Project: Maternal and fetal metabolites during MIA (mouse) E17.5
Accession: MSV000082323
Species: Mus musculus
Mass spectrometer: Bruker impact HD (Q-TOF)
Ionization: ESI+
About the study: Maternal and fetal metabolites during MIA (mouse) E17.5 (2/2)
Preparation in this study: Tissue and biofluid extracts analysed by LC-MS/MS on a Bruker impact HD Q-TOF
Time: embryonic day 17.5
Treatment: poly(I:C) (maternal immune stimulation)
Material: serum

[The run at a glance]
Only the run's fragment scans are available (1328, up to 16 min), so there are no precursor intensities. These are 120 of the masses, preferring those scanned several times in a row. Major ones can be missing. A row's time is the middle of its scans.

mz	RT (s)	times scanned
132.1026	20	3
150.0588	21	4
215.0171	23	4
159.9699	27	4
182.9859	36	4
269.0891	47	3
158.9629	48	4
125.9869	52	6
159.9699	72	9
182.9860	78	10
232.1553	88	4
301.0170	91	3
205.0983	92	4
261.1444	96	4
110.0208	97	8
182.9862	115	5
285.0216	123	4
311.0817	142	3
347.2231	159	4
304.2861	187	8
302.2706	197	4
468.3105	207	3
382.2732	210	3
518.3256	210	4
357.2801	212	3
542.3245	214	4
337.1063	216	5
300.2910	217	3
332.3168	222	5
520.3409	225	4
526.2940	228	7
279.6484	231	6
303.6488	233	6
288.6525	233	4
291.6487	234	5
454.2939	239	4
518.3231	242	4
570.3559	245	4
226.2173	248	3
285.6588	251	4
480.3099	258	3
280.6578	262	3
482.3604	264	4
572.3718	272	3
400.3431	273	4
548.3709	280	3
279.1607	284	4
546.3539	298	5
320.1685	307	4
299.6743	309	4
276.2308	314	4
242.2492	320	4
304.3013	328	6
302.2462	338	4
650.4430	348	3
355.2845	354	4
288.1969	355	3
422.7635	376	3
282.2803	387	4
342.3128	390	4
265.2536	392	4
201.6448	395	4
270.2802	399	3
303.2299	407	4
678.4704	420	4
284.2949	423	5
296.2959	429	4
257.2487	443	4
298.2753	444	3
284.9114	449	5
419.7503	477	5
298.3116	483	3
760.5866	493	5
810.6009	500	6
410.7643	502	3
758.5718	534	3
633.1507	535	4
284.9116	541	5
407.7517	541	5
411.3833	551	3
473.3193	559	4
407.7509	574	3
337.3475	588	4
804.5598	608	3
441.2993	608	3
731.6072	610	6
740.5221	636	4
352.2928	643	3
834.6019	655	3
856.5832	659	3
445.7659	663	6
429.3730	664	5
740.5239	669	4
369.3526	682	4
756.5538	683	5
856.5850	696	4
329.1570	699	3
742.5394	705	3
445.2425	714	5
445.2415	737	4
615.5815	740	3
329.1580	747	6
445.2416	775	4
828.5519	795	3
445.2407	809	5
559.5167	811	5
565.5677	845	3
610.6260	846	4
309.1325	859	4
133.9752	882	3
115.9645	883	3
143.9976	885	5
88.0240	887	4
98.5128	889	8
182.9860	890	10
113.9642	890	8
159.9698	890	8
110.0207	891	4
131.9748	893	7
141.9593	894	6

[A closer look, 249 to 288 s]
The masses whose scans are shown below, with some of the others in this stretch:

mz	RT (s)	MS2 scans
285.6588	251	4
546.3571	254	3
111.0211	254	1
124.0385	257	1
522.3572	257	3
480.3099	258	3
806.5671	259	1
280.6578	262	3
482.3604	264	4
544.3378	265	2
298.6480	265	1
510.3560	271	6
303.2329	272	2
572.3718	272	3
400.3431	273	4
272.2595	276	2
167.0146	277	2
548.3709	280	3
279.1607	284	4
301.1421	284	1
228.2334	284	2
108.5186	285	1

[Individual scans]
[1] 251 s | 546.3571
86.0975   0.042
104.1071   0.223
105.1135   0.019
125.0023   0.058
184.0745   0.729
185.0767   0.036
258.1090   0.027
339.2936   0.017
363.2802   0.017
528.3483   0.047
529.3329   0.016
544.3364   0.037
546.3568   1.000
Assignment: Fragments are those of a lysophosphatidylcholine. Mass fits LPC 20:3, C28H52NO7P, as [M+H]+.
Assigned peaks:
- 86.0975: C5H12N+
- 104.1071: C5H14NO+
- 184.0745: C5H15NO4P+
- 528.3483: C28H51NO6P+ (H2O lost)
- 546.3568: C28H53NO7P+ precursor

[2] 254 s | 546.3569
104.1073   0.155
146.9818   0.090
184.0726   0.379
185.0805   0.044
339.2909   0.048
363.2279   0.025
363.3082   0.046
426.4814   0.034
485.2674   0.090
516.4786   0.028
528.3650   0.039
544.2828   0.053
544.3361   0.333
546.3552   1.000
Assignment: Likely formula C28H52NO7P ([M+H]+, ion C28H53NO7P+). (p = 0.81). Class: Glycerophospholipids.
Assigned peaks:
- 104.1073: C5H14NO+
- 184.0726: C5H15NO4P+
- 185.0805: C9H13O4+
- 339.2909: C21H39O3+
- 363.3082: C27H39+
- 546.3552: C28H53NO7P+ precursor

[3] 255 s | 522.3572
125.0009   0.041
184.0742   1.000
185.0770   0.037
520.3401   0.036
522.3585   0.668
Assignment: The ion is C26H53NO7P+. (p = 1.00).
Assigned peaks:
- 125.0009: C2H6O4P+
- 184.0742: C5H15NO4P+
- 522.3585: C26H53NO7P+ precursor

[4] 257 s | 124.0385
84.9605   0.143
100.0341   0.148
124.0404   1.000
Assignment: Tentative composition C6H6NO2+. A better scan would help confirm this.

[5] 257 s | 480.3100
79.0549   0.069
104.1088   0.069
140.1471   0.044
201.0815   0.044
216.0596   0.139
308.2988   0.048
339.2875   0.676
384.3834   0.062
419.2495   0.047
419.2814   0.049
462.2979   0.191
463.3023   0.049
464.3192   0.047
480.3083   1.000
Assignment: Lipid: LPE 18:1 (C23H46NO7P, [M+H]+).
Assigned peaks:
- 79.0549: C6H7+
- 462.2979: C23H45NO6P+ (H2O lost)
- 480.3083: C23H47NO7P+ precursor

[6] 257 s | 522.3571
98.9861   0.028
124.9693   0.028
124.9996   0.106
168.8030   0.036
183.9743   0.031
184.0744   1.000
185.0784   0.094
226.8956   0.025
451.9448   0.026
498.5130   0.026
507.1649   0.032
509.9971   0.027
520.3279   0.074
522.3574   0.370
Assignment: The ion is C26H53NO7P+. (p = 0.98). Class: Glycerophospholipids. A better scan would help confirm this.
Assigned peaks:
- 124.9996: C2H6O4P+
- 184.0744: C5H15NO4P+
- 522.3574: C26H53NO7P+ precursor

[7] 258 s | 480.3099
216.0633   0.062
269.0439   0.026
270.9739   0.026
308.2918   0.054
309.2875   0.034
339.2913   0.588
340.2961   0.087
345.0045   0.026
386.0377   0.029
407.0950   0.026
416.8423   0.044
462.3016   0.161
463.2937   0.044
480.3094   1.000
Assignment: LPE 18:1, C23H46NO7P, [M+H]+; lysophosphatidylethanolamine by its class-specific fragments.
Assigned peaks:
- 216.0633: C5H15NO6P+
- 339.2913: C21H39O3+ (C2H8NO4P lost)
- 462.3016: C23H45NO6P+ (H2O lost)
- 480.3094: C23H47NO7P+ precursor

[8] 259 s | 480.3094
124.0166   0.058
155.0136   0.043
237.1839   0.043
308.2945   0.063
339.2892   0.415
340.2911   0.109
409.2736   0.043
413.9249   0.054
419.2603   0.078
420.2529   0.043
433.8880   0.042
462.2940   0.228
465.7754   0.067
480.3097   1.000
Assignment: LPE 18:1, C23H46NO7P, [M+H]+; lysophosphatidylethanolamine by its class-specific fragments.
Assigned peaks:
- 124.0166: C2H7NO3P+
- 237.1839: C15H25O2+
- 308.2945: C20H38NO+ (C3H9O6P lost)
- 339.2892: C21H39O3+ (C2H8NO4P lost)
- 409.2736: C20H42O6P+ (C3H5NO lost)
- 419.2603: C21H40O6P+ (C2H7NO lost)
- 420.2529: C20H39NO6P+ (C3H8O lost)
- 480.3097: C23H47NO7P+ precursor

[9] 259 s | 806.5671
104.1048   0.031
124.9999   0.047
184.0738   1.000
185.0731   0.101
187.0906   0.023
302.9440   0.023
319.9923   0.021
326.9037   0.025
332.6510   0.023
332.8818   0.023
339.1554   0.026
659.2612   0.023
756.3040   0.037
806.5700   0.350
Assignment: PC 38:6, C46H80NO8P, [M+H]+; phosphatidylcholine by its class-specific fragments.
Assigned peaks:
- 124.9999: C2H6O4P+
- 184.0738: C5H15NO4P+
- 806.5700: C46H81NO8P+ precursor

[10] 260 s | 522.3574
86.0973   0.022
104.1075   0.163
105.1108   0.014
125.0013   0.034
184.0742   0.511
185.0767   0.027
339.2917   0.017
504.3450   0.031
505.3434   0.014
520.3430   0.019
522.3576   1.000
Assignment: Fragments are those of a lysophosphatidylcholine. Mass fits LPC 18:1, C26H52NO7P, as [M+H]+.
Assigned peaks:
- 86.0973: C5H12N+
- 104.1075: C5H14NO+
- 125.0013: C2H6O4P+
- 184.0742: C5H15NO4P+
- 504.3450: C26H51NO6P+ (H2O lost)
- 522.3576: C26H53NO7P+ precursor

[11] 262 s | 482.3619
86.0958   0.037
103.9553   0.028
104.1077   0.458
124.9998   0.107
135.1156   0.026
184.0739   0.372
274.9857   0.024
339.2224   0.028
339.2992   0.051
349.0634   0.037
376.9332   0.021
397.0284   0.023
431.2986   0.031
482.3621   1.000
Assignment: No formula scored well. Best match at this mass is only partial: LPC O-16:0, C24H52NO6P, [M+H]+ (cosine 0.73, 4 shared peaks).

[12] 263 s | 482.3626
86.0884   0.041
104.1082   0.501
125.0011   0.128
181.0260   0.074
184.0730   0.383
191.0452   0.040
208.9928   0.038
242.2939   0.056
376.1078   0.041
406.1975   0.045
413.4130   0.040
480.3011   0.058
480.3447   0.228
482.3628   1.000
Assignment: Ranked ion formulas (unconfirmed): C24H53NO6P+, score 0.16. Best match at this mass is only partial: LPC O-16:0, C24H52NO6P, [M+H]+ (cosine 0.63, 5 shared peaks).

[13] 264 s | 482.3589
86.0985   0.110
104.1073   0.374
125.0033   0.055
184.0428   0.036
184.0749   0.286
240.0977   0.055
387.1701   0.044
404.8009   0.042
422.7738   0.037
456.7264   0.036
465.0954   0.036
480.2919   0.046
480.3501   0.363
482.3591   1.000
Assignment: Ranked ion formulas (unconfirmed): C24H53NO6P+, score 0.20; C31H48NO3+, score 0.10. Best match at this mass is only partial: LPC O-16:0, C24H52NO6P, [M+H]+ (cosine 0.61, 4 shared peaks).

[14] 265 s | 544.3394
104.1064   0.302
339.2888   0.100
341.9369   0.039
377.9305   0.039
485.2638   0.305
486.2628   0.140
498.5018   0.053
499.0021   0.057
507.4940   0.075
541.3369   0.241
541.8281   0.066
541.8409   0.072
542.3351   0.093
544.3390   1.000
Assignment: Tentatively the lipid LPC 18:1 (C26H52NO7P, [M+Na]+).

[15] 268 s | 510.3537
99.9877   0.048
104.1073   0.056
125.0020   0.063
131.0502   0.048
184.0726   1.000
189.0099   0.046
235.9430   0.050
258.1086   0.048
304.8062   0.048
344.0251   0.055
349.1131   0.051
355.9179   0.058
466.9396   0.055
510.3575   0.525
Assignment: LPC 17:0, C25H52NO7P, [M+H]+; lysophosphatidylcholine by its class-specific fragments.
Assigned peaks:
- 104.1073: C5H14NO+
- 131.0502: C9H7O+
- 184.0726: C5H15NO4P+
- 510.3575: C25H53NO7P+ precursor

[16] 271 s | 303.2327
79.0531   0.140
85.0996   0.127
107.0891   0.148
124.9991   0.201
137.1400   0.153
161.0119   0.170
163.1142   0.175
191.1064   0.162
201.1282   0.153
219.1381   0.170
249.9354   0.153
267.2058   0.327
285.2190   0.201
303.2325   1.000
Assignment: The ion is C20H31O2+. Some main peaks are unassigned, so the spectrum may be mixed.

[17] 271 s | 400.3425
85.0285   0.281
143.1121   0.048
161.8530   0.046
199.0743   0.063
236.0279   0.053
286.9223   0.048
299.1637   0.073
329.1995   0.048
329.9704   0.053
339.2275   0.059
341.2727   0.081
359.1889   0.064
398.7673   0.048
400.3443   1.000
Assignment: Level 3: CAR 16:0 | C23H45NO4 | [M+H]+.
Assigned peaks:
- 85.0285: C4H5O2+
- 341.2727: C20H37O4+ (C3H9N lost)
- 400.3443: C23H46NO4+ precursor

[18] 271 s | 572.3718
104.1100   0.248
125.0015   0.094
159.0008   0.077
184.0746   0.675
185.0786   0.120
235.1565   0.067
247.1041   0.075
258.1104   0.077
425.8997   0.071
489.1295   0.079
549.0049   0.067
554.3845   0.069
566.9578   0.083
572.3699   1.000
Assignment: Tentatively the lipid LPC 22:4 (C30H54NO7P, [M+H]+). (p = 0.65).
Assigned peaks:
- 125.0015: C2H6O4P+
- 184.0746: C5H15NO4P+
- 258.1104: C8H21NO6P+
- 572.3699: C30H55NO7P+ precursor

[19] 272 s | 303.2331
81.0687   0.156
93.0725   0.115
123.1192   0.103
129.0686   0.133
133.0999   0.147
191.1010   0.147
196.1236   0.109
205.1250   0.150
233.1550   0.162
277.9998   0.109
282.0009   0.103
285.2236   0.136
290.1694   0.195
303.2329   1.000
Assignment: Tentative composition C20H31O2+.

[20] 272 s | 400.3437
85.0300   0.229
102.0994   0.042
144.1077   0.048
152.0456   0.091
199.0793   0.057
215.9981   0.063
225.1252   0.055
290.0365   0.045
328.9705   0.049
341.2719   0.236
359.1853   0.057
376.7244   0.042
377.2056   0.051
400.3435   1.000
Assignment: Tentative composition C23H46NO4+.

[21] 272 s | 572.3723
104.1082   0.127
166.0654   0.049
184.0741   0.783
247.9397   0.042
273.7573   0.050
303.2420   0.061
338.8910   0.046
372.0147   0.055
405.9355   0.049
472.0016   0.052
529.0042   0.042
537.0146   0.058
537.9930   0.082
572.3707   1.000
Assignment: LPC 22:4, C30H54NO7P, [M+H]+; lysophosphatidylcholine by its class-specific fragments.
Assigned peaks:
- 104.1082: C5H14NO+
- 166.0654: C12H8N+
- 184.0741: C5H15NO4P+
- 572.3707: C30H55NO7P+ precursor

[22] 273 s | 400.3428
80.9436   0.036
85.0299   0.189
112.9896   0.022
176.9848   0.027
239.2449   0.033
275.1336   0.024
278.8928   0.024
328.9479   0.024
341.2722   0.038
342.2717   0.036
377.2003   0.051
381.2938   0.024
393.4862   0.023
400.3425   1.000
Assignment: The ion is C23H46NO4+.

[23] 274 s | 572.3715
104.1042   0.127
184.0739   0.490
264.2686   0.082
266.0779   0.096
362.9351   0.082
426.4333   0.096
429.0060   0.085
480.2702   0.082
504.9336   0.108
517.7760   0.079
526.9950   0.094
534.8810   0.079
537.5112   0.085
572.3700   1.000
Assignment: Tentative composition C30H55NO7P+.

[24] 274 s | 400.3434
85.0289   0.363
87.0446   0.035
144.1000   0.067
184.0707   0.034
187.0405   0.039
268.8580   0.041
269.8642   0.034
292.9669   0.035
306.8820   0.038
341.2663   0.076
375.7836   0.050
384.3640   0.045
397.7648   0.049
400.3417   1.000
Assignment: The ion is C23H46NO4+.

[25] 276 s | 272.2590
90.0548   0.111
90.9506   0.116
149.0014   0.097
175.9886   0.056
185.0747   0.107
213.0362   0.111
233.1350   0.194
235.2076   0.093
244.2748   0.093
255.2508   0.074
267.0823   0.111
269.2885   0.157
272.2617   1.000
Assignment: Tentative composition C16H34NO2+.

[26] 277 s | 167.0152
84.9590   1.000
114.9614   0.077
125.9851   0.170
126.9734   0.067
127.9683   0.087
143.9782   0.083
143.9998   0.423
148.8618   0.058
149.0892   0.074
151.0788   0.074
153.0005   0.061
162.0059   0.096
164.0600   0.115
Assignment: Probably not a sample metabolite as such: manganese adduct ion, MnC6H10NO+. (p = 0.63)

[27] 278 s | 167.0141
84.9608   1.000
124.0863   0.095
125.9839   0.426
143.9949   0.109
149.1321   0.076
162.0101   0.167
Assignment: Probably not a sample metabolite as such: manganese adduct ion, MnC6H10NO+. (p = 0.63)

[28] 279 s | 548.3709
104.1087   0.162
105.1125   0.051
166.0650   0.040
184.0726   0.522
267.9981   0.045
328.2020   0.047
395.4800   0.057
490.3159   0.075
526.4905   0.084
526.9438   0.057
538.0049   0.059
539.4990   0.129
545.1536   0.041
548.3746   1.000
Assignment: Fragments are those of a lysophosphatidylcholine. Mass fits LPC 20:2, C28H54NO7P, as [M+H]+.
Assigned peaks:
- 104.1087: C5H14NO+
- 166.0650: C12H8N+
- 184.0726: C5H15NO4P+
- 548.3746: C28H55NO7P+ precursor

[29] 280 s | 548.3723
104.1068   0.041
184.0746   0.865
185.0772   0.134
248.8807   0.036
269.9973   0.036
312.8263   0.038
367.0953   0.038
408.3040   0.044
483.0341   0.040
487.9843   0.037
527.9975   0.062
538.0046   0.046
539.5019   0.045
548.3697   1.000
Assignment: Level 3: LPC 20:2 | C28H54NO7P | [M+H]+.
Assigned peaks:
- 104.1068: C5H14NO+
- 184.0746: C5H15NO4P+
- 548.3697: C28H55NO7P+ precursor

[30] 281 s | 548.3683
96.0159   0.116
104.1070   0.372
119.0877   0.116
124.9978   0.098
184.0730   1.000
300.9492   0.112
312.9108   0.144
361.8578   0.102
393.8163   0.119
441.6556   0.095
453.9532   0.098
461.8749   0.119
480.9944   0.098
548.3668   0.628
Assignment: Lipid: LPC 20:2 (C28H54NO7P, [M+H]+). Double-bond position and branching are not determined.
Assigned peaks:
- 104.1070: C5H14NO+
- 184.0730: C5H15NO4P+
- 548.3668: C28H55NO7P+ precursor

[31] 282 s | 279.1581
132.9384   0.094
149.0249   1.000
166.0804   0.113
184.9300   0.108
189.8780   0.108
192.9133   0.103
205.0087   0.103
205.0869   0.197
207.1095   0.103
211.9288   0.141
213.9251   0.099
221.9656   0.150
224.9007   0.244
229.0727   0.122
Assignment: Tentatively Dibutyl phthalate, CCCCOC(=O)c1ccccc1C(=O)OCCCC or a related isomer (C16H22O4, [M+H]+).

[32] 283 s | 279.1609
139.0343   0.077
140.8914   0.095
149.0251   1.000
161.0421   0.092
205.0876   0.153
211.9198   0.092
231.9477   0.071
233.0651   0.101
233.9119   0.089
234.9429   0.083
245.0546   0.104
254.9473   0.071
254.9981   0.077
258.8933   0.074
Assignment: Likely formula C16H22O4 ([M+H]+, ion C16H23O4+). (p = 0.86). Class: Benzene and substituted derivatives.
Assigned peaks:
- 149.0251: C8H5O3+ (C8H18O lost)
- 205.0876: C12H13O3+ (C4H10O lost)
Possible structures for C16H22O4 [M+H]+ (probability):
- Dibutyl phthalate, CCCCOC(=O)c1ccccc1C(=O)OCCCC, p=0.26
- Butyl isobutyl phthalate, CCCCOC(=O)c1ccccc1C(=O)OCC(C)C, p=0.05
- none of these, p=0.69

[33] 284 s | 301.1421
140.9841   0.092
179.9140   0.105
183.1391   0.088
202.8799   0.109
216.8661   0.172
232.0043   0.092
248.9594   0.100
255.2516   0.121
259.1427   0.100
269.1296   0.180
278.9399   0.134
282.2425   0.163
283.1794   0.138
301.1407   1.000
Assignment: Comes out with scan 31, and together they fit one molecule, C16H22O4, as [M+H]+ there and [M+Na]+ here. That would make the ion C16H22NaO4+.

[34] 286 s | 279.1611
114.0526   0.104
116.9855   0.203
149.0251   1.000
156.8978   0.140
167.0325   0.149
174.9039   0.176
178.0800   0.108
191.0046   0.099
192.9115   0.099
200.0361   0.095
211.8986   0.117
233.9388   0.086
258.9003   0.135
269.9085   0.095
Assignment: The ion is C16H23O4+. A better scan would help confirm this.

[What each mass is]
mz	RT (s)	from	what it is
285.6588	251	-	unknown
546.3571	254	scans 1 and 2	LPC 20:3, C28H52NO7P [M+H]+
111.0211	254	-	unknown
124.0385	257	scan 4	tentatively C6H6NO2+
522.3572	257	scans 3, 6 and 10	LPC 18:1, C26H52NO7P [M+H]+
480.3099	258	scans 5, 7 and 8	LPE 18:1, C23H46NO7P [M+H]+
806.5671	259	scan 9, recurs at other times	PC 38:6, C46H80NO8P [M+H]+ (perhaps background, or a peak's tail)
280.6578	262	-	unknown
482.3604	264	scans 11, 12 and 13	unknown
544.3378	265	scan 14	tentatively LPC 18:1, C26H52NO7P [M+Na]+
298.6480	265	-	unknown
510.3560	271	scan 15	LPC 17:0, C25H52NO7P [M+H]+
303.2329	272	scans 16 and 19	probably C20H31O2+ (the spectrum may be mixed)
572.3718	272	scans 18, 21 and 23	LPC 22:4, C30H54NO7P [M+H]+
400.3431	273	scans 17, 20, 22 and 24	CAR 16:0, C23H45NO4 [M+H]+
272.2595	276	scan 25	tentatively C16H34NO2+
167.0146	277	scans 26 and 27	probably a manganese adduct ion
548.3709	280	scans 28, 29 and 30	LPC 20:2, C28H54NO7P [M+H]+
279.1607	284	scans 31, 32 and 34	tentatively Dibutyl phthalate or an isomer, C16H22O4 [M+H]+, usually a lab contaminant
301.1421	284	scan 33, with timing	probably [M+Na]+ of the molecule that gives 279.1607 (tentatively Dibutyl phthalate or an isomer), usually a lab contaminant
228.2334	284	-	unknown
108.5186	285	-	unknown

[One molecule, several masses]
- At 284 s, 2 masses probably come from one molecule, tentatively Dibutyl phthalate or an isomer (C16H22O4), usually a lab contaminant: 279.1607 [M+H]+ and 301.1421 [M+Na]+.